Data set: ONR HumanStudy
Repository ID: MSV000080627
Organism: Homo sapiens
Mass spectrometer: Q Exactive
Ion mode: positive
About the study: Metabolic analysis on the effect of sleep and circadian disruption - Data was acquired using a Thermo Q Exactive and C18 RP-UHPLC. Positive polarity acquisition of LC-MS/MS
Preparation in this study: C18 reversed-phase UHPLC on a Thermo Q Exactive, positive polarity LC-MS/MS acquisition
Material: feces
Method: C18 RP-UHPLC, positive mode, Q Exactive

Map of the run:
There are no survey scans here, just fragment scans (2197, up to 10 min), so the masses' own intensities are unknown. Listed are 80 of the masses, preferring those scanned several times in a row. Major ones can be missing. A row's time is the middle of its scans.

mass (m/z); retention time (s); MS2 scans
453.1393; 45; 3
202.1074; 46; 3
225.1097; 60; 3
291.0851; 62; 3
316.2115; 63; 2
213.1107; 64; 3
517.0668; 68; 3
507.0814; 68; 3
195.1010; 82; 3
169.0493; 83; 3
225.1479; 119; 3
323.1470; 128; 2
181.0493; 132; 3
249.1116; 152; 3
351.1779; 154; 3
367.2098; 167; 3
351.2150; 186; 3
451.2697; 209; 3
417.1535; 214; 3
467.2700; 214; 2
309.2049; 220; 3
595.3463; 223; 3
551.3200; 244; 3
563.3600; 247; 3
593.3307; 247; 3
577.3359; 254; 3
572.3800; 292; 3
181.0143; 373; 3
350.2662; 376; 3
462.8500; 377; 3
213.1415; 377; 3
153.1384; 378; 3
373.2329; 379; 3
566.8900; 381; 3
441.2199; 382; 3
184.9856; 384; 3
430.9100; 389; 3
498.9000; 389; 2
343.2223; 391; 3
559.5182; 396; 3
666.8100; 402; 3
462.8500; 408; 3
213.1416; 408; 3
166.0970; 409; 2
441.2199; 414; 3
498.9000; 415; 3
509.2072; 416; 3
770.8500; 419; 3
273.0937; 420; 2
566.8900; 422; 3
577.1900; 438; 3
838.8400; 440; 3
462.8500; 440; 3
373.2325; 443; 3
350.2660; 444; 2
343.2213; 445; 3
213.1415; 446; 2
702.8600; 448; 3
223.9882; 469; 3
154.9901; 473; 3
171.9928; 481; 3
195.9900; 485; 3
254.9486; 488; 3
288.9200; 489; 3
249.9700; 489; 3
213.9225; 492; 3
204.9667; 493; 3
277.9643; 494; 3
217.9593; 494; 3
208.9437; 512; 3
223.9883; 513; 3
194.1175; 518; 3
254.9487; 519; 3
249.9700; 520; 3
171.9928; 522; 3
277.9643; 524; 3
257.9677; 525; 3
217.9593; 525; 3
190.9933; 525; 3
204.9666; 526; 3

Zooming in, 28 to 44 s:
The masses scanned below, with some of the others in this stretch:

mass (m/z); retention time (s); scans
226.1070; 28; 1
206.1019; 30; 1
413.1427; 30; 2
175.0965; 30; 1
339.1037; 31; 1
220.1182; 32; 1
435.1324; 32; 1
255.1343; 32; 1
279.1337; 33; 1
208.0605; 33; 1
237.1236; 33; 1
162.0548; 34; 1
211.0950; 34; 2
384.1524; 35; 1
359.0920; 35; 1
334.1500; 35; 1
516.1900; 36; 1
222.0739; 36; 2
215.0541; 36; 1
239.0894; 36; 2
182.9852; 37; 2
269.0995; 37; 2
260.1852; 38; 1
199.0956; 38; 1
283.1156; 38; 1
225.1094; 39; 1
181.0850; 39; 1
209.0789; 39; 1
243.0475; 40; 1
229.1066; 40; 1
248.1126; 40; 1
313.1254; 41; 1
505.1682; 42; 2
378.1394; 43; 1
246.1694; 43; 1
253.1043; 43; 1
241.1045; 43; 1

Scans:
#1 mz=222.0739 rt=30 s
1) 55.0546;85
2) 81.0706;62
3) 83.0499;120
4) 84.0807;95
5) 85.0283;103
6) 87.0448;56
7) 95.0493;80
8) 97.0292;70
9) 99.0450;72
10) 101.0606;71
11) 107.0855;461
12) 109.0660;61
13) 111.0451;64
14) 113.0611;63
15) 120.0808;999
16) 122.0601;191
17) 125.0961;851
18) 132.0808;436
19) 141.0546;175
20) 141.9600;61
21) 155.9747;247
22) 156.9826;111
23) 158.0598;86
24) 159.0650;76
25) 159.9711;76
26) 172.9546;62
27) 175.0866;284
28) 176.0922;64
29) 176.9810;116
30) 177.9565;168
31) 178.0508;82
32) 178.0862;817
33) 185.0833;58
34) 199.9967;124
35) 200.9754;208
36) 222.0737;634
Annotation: Fragments with one fitting formula: 120.0808 C8H10N+, 85.0283 C4H5O2+, 84.0807 C5H10N+, 83.0499 C5H7O+, 55.0546 C4H7+. Commonly read as 120.0808 (phenylalanine immonium), though other structures fit.

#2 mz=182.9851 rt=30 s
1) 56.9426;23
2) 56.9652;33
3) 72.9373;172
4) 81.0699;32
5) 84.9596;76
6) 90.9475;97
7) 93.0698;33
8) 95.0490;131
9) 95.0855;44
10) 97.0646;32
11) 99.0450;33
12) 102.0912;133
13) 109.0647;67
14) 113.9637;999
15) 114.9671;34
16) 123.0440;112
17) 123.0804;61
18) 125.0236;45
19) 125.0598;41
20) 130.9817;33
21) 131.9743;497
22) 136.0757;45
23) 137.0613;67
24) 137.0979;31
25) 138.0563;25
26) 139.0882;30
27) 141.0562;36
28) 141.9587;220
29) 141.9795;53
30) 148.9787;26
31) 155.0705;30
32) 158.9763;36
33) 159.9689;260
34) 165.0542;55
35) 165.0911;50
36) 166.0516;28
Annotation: Reads as inorganic or metal-containing ion. A better scan would help confirm this.

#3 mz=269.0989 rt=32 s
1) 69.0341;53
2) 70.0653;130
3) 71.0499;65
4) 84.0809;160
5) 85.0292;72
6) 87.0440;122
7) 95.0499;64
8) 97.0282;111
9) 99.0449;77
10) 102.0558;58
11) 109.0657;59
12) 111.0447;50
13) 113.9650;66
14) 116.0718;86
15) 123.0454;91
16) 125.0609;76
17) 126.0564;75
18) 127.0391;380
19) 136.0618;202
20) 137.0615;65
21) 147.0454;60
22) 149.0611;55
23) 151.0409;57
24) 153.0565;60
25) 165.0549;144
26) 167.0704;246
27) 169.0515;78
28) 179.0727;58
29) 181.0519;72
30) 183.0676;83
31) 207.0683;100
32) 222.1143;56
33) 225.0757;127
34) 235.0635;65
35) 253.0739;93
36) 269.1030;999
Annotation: Fragments with one fitting formula: 125.0609 C7H9O2+, 99.0449 C5H7O2+, 87.0440 C4H7O2+, 84.0809 C5H10N+, 70.0653 C4H8N+. Commonly read as 84.0809 (lysine or pipecolate immonium), 70.0653 (proline immonium), though other structures fit.

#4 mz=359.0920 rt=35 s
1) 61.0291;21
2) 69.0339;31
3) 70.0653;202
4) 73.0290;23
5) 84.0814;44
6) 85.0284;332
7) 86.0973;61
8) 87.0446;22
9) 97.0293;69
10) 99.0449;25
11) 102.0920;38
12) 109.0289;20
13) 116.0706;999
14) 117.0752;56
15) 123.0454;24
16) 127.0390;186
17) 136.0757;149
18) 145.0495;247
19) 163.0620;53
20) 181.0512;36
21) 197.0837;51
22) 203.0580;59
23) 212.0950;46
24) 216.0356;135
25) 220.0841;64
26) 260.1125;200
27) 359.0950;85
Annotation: Fragments with one fitting formula: 116.0706 C5H10NO2+, 97.0293 C5H5O2+, 86.0973 C5H12N+, 85.0284 C4H5O2+, 70.0653 C4H8N+. Commonly read as 70.0653 (proline immonium), though other structures fit.

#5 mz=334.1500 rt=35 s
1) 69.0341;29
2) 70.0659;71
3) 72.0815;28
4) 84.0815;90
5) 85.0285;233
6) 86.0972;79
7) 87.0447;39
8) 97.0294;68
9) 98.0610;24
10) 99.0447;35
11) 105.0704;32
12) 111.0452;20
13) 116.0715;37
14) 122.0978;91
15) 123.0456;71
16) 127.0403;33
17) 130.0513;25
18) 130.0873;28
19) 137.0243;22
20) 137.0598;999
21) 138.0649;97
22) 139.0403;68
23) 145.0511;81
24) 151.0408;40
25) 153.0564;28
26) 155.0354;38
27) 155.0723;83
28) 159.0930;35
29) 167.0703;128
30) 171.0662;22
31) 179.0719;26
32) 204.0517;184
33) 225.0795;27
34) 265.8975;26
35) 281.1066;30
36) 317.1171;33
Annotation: [M+NH4]+ of C14H20O8; a weak lead is 2-Hydroxy-4-(2-hydroxyethyl)phenyl-beta-D-glucopyranoside, OCCc1ccc(OC2OC(CO)C(O)C(O)C2O)c(O)c1 or something close to it.
Candidates for C14H20O8 [M+NH4]+, with the chance of each:
  2-Hydroxy-4-(2-hydroxyethyl)phenyl-beta-D-glucopyranoside, OCCc1ccc(OC2OC(CO)C(O)C(O)C2O)c(O)c1, p=10%
  Hydroxytyrosol 1-O-glucoside, OCC1OC(OCCc2ccc(O)c(O)c2)C(O)C(O)C1O, p=8%
  Cimidahurinine, OCCc1ccc(O)c(OC2OC(CO)C(O)C(O)C2O)c1, p=5%
  something else, p=77%

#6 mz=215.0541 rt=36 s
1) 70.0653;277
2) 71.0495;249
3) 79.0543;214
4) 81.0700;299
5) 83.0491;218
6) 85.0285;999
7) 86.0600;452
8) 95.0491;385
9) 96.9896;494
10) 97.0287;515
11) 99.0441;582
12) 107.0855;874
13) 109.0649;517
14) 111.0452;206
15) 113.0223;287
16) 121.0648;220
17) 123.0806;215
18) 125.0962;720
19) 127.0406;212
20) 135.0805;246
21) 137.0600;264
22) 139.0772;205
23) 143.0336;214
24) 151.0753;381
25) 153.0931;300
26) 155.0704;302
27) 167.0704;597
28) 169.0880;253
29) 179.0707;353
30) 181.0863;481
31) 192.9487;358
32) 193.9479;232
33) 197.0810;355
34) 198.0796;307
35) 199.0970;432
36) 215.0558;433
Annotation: Fragments with one fitting formula: 85.0285 C4H5O2+, 81.0700 C6H9+, 79.0543 C6H7+.

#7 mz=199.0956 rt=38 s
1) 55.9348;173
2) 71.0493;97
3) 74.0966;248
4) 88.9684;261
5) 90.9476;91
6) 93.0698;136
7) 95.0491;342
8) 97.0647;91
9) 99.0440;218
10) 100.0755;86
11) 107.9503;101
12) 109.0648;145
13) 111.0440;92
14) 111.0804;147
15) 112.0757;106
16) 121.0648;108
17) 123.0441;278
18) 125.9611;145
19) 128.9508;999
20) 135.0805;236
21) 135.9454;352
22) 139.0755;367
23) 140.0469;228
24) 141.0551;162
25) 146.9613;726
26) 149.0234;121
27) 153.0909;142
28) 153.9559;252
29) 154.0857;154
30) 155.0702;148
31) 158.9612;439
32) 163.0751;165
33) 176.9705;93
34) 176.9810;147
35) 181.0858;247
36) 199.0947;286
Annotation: Likely formula C10H14O4 ([M+H]+, ion C10H15O4+). Some main peaks are unassigned, so the spectrum may be mixed.

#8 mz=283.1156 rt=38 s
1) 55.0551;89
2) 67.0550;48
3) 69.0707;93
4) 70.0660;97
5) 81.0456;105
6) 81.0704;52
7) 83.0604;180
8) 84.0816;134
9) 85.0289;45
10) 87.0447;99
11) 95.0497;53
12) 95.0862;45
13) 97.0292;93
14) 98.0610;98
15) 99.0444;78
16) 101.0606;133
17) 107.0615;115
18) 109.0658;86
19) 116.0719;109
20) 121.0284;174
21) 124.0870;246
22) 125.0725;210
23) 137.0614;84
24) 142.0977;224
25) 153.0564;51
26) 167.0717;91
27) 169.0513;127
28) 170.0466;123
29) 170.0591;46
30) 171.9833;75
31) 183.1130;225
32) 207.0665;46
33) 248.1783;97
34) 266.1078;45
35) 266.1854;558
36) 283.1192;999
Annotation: Losses from the precursor: C2H8NO4P to 142.0977. Fragments with one fitting formula: 101.0606 C5H9O2+, 87.0447 C4H7O2+, 84.0816 C5H10N+, 83.0604 C4H7N2+, 81.0456 C4H5N2+. Commonly read as 84.0816 (lysine or pipecolate immonium), though other structures fit.

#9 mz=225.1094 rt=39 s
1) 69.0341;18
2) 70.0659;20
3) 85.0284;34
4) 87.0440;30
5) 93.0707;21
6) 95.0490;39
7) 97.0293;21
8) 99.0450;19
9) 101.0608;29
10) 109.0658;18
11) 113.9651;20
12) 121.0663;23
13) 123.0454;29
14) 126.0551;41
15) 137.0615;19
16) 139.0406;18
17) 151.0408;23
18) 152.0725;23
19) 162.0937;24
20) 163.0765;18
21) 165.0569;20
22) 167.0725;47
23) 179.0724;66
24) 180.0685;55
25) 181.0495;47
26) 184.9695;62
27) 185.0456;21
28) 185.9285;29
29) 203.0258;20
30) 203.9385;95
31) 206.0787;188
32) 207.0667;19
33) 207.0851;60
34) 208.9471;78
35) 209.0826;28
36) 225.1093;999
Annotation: Fragments with one fitting formula: 101.0608 C5H9O2+, 99.0450 C5H7O2+, 87.0440 C4H7O2+, 85.0284 C4H5O2+, 69.0341 C4H5O+.

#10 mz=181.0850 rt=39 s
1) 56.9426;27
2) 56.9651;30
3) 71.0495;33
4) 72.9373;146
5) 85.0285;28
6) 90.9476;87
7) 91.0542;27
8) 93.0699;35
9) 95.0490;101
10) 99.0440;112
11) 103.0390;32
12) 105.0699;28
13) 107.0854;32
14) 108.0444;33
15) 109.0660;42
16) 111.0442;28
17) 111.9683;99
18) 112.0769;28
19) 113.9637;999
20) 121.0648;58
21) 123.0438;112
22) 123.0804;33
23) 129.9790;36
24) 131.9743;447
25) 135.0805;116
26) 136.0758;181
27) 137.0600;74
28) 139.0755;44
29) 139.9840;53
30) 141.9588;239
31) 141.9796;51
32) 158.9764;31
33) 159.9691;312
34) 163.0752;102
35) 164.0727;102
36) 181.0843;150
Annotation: Tentative composition C10H13O3+. A better scan would help confirm this. Some main peaks are unassigned, so the spectrum may be mixed.

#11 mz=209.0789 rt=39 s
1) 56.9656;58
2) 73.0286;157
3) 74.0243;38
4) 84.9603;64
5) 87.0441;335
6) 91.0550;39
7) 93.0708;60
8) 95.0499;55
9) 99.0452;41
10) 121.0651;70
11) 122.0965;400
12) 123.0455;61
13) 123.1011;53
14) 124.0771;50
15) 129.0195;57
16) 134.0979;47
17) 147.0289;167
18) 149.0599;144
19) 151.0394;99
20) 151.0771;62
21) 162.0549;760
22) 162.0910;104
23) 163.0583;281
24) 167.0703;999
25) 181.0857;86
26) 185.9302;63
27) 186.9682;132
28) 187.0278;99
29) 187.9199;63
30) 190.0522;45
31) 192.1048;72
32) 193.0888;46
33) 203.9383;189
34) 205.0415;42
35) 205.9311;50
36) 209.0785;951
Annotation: Fragments with one fitting formula: 95.0499 C6H7O+, 93.0708 C7H9+, 87.0441 C4H7O2+, 73.0286 C3H5O2+.

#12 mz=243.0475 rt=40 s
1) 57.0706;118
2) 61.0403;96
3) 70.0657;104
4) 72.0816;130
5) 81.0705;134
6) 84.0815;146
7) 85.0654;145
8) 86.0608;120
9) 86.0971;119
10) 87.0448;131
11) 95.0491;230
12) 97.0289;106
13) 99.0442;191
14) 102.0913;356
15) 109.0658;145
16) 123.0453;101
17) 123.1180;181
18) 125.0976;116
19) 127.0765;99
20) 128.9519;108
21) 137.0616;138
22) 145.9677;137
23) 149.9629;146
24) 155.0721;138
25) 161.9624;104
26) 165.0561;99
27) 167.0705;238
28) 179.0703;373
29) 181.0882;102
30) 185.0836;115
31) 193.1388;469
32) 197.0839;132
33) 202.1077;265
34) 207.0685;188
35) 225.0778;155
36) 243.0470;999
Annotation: Fragments with one fitting formula: 87.0448 C4H7O2+, 85.0654 C5H9O+, 57.0706 C4H9+.

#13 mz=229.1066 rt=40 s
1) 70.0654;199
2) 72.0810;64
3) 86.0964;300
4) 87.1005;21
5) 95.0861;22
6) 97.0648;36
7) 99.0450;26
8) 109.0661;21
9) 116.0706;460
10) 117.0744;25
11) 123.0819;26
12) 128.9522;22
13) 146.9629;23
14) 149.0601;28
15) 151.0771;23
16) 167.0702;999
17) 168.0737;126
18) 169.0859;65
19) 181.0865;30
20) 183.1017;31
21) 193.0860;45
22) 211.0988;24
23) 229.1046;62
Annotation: Fragments with one fitting formula: 86.0964 C5H12N+, 72.0810 C4H10N+, 70.0654 C4H8N+. Commonly read as 86.0964 (leucine or isoleucine immonium), 70.0654 (proline immonium), though other structures fit.

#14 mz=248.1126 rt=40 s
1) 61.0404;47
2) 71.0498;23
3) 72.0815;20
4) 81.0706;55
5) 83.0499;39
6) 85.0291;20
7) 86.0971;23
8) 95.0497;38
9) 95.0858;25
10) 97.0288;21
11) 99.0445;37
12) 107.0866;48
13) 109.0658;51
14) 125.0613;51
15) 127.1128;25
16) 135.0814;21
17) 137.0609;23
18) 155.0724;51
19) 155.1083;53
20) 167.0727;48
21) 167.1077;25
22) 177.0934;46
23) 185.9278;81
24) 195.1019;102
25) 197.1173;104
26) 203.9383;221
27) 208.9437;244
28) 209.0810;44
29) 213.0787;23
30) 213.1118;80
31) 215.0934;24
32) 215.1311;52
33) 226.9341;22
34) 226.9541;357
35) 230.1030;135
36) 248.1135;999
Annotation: Losses from the precursor: H2O to 230.1030. Fragments with one fitting formula: 109.0658 C7H9O+, 107.0866 C8H11+, 95.0858 C7H11+, 83.0499 C5H7O+, 81.0706 C6H9+.

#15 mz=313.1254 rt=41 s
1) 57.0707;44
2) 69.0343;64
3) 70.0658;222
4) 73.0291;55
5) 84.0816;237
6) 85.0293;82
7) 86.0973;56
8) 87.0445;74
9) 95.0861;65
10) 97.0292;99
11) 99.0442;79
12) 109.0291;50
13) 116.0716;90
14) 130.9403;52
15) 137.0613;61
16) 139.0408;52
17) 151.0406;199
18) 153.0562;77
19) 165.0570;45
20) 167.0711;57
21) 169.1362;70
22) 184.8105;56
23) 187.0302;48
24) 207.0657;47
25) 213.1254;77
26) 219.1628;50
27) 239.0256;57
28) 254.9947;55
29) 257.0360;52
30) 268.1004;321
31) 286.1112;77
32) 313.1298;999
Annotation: Fragments with one fitting formula: 116.0716 C5H10NO2+, 97.0292 C5H5O2+, 85.0293 C4H5O2+, 84.0816 C5H10N+, 70.0658 C4H8N+. Commonly read as 84.0816 (lysine or pipecolate immonium), 70.0658 (proline immonium), though other structures fit.

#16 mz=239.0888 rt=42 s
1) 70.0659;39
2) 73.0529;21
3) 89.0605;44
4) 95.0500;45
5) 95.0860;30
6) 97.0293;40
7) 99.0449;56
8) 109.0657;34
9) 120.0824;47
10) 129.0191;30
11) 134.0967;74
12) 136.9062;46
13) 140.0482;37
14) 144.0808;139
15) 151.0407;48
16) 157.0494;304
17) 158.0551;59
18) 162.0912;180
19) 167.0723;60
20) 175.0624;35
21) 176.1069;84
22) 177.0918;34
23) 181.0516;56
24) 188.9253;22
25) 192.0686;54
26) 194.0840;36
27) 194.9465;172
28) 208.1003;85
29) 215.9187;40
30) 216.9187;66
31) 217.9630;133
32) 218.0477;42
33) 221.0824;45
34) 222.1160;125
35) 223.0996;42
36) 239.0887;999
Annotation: Fragments with one fitting formula: 144.0808 C10H10N+, 134.0967 C9H12N+, 99.0449 C5H7O2+, 95.0500 C6H7O+, 89.0605 C4H9O2+.

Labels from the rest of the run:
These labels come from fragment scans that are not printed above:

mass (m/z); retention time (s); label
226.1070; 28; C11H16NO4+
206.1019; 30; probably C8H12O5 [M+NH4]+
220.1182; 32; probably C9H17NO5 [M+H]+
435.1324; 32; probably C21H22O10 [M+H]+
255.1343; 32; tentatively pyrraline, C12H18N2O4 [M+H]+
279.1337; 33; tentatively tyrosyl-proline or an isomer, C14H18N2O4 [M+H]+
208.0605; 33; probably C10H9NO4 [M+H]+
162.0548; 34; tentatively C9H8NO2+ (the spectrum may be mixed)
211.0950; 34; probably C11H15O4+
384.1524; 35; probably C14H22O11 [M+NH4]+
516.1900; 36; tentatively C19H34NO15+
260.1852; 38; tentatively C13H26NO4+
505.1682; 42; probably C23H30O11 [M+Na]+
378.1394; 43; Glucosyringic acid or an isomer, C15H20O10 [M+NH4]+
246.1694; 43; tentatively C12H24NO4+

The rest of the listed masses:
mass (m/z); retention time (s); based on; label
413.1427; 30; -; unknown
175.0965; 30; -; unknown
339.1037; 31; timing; probably [M+Na]+ of the molecule that gives 334.1500 (C14H20O8)
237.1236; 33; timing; probably [M+H-H2O]+ of the molecule that gives 255.1343 (tentatively pyrraline)
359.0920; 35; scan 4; unknown
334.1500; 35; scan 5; tentatively 2-Hydroxy-4-(2-hydroxyethyl)phenyl-beta-D-glucopyranoside or an isomer, C14H20O8 [M+NH4]+
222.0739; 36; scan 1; unknown
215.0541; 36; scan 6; unknown
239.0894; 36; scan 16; unknown
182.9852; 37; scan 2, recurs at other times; probably an inorganic or metal-containing ion (perhaps background, or a peak's tail)
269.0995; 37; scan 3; unknown
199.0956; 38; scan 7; probably C10H14O4 [M+H]+ (the spectrum may be mixed)
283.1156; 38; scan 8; unknown
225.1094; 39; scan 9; unknown
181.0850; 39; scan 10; tentatively C10H13O3+ (the spectrum may be mixed)
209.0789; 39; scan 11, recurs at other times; unknown (perhaps background, or a peak's tail)
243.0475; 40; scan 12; unknown
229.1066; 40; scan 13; unknown
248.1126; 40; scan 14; unknown
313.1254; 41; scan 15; unknown
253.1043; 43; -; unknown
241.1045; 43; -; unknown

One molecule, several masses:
- At 32 s, 2 masses probably come from one molecule, tentatively pyrraline (C12H18N2O4): 255.1343 [M+H]+ and 237.1236 [M+H-H2O]+.
- At 35 s, 2 masses probably come from one molecule, tentatively 2-Hydroxy-4-(2-hydroxyethyl)phenyl-beta-D-glucopyranoside or an isomer (C14H20O8): 334.1500 [M+NH4]+ and 339.1037 [M+Na]+.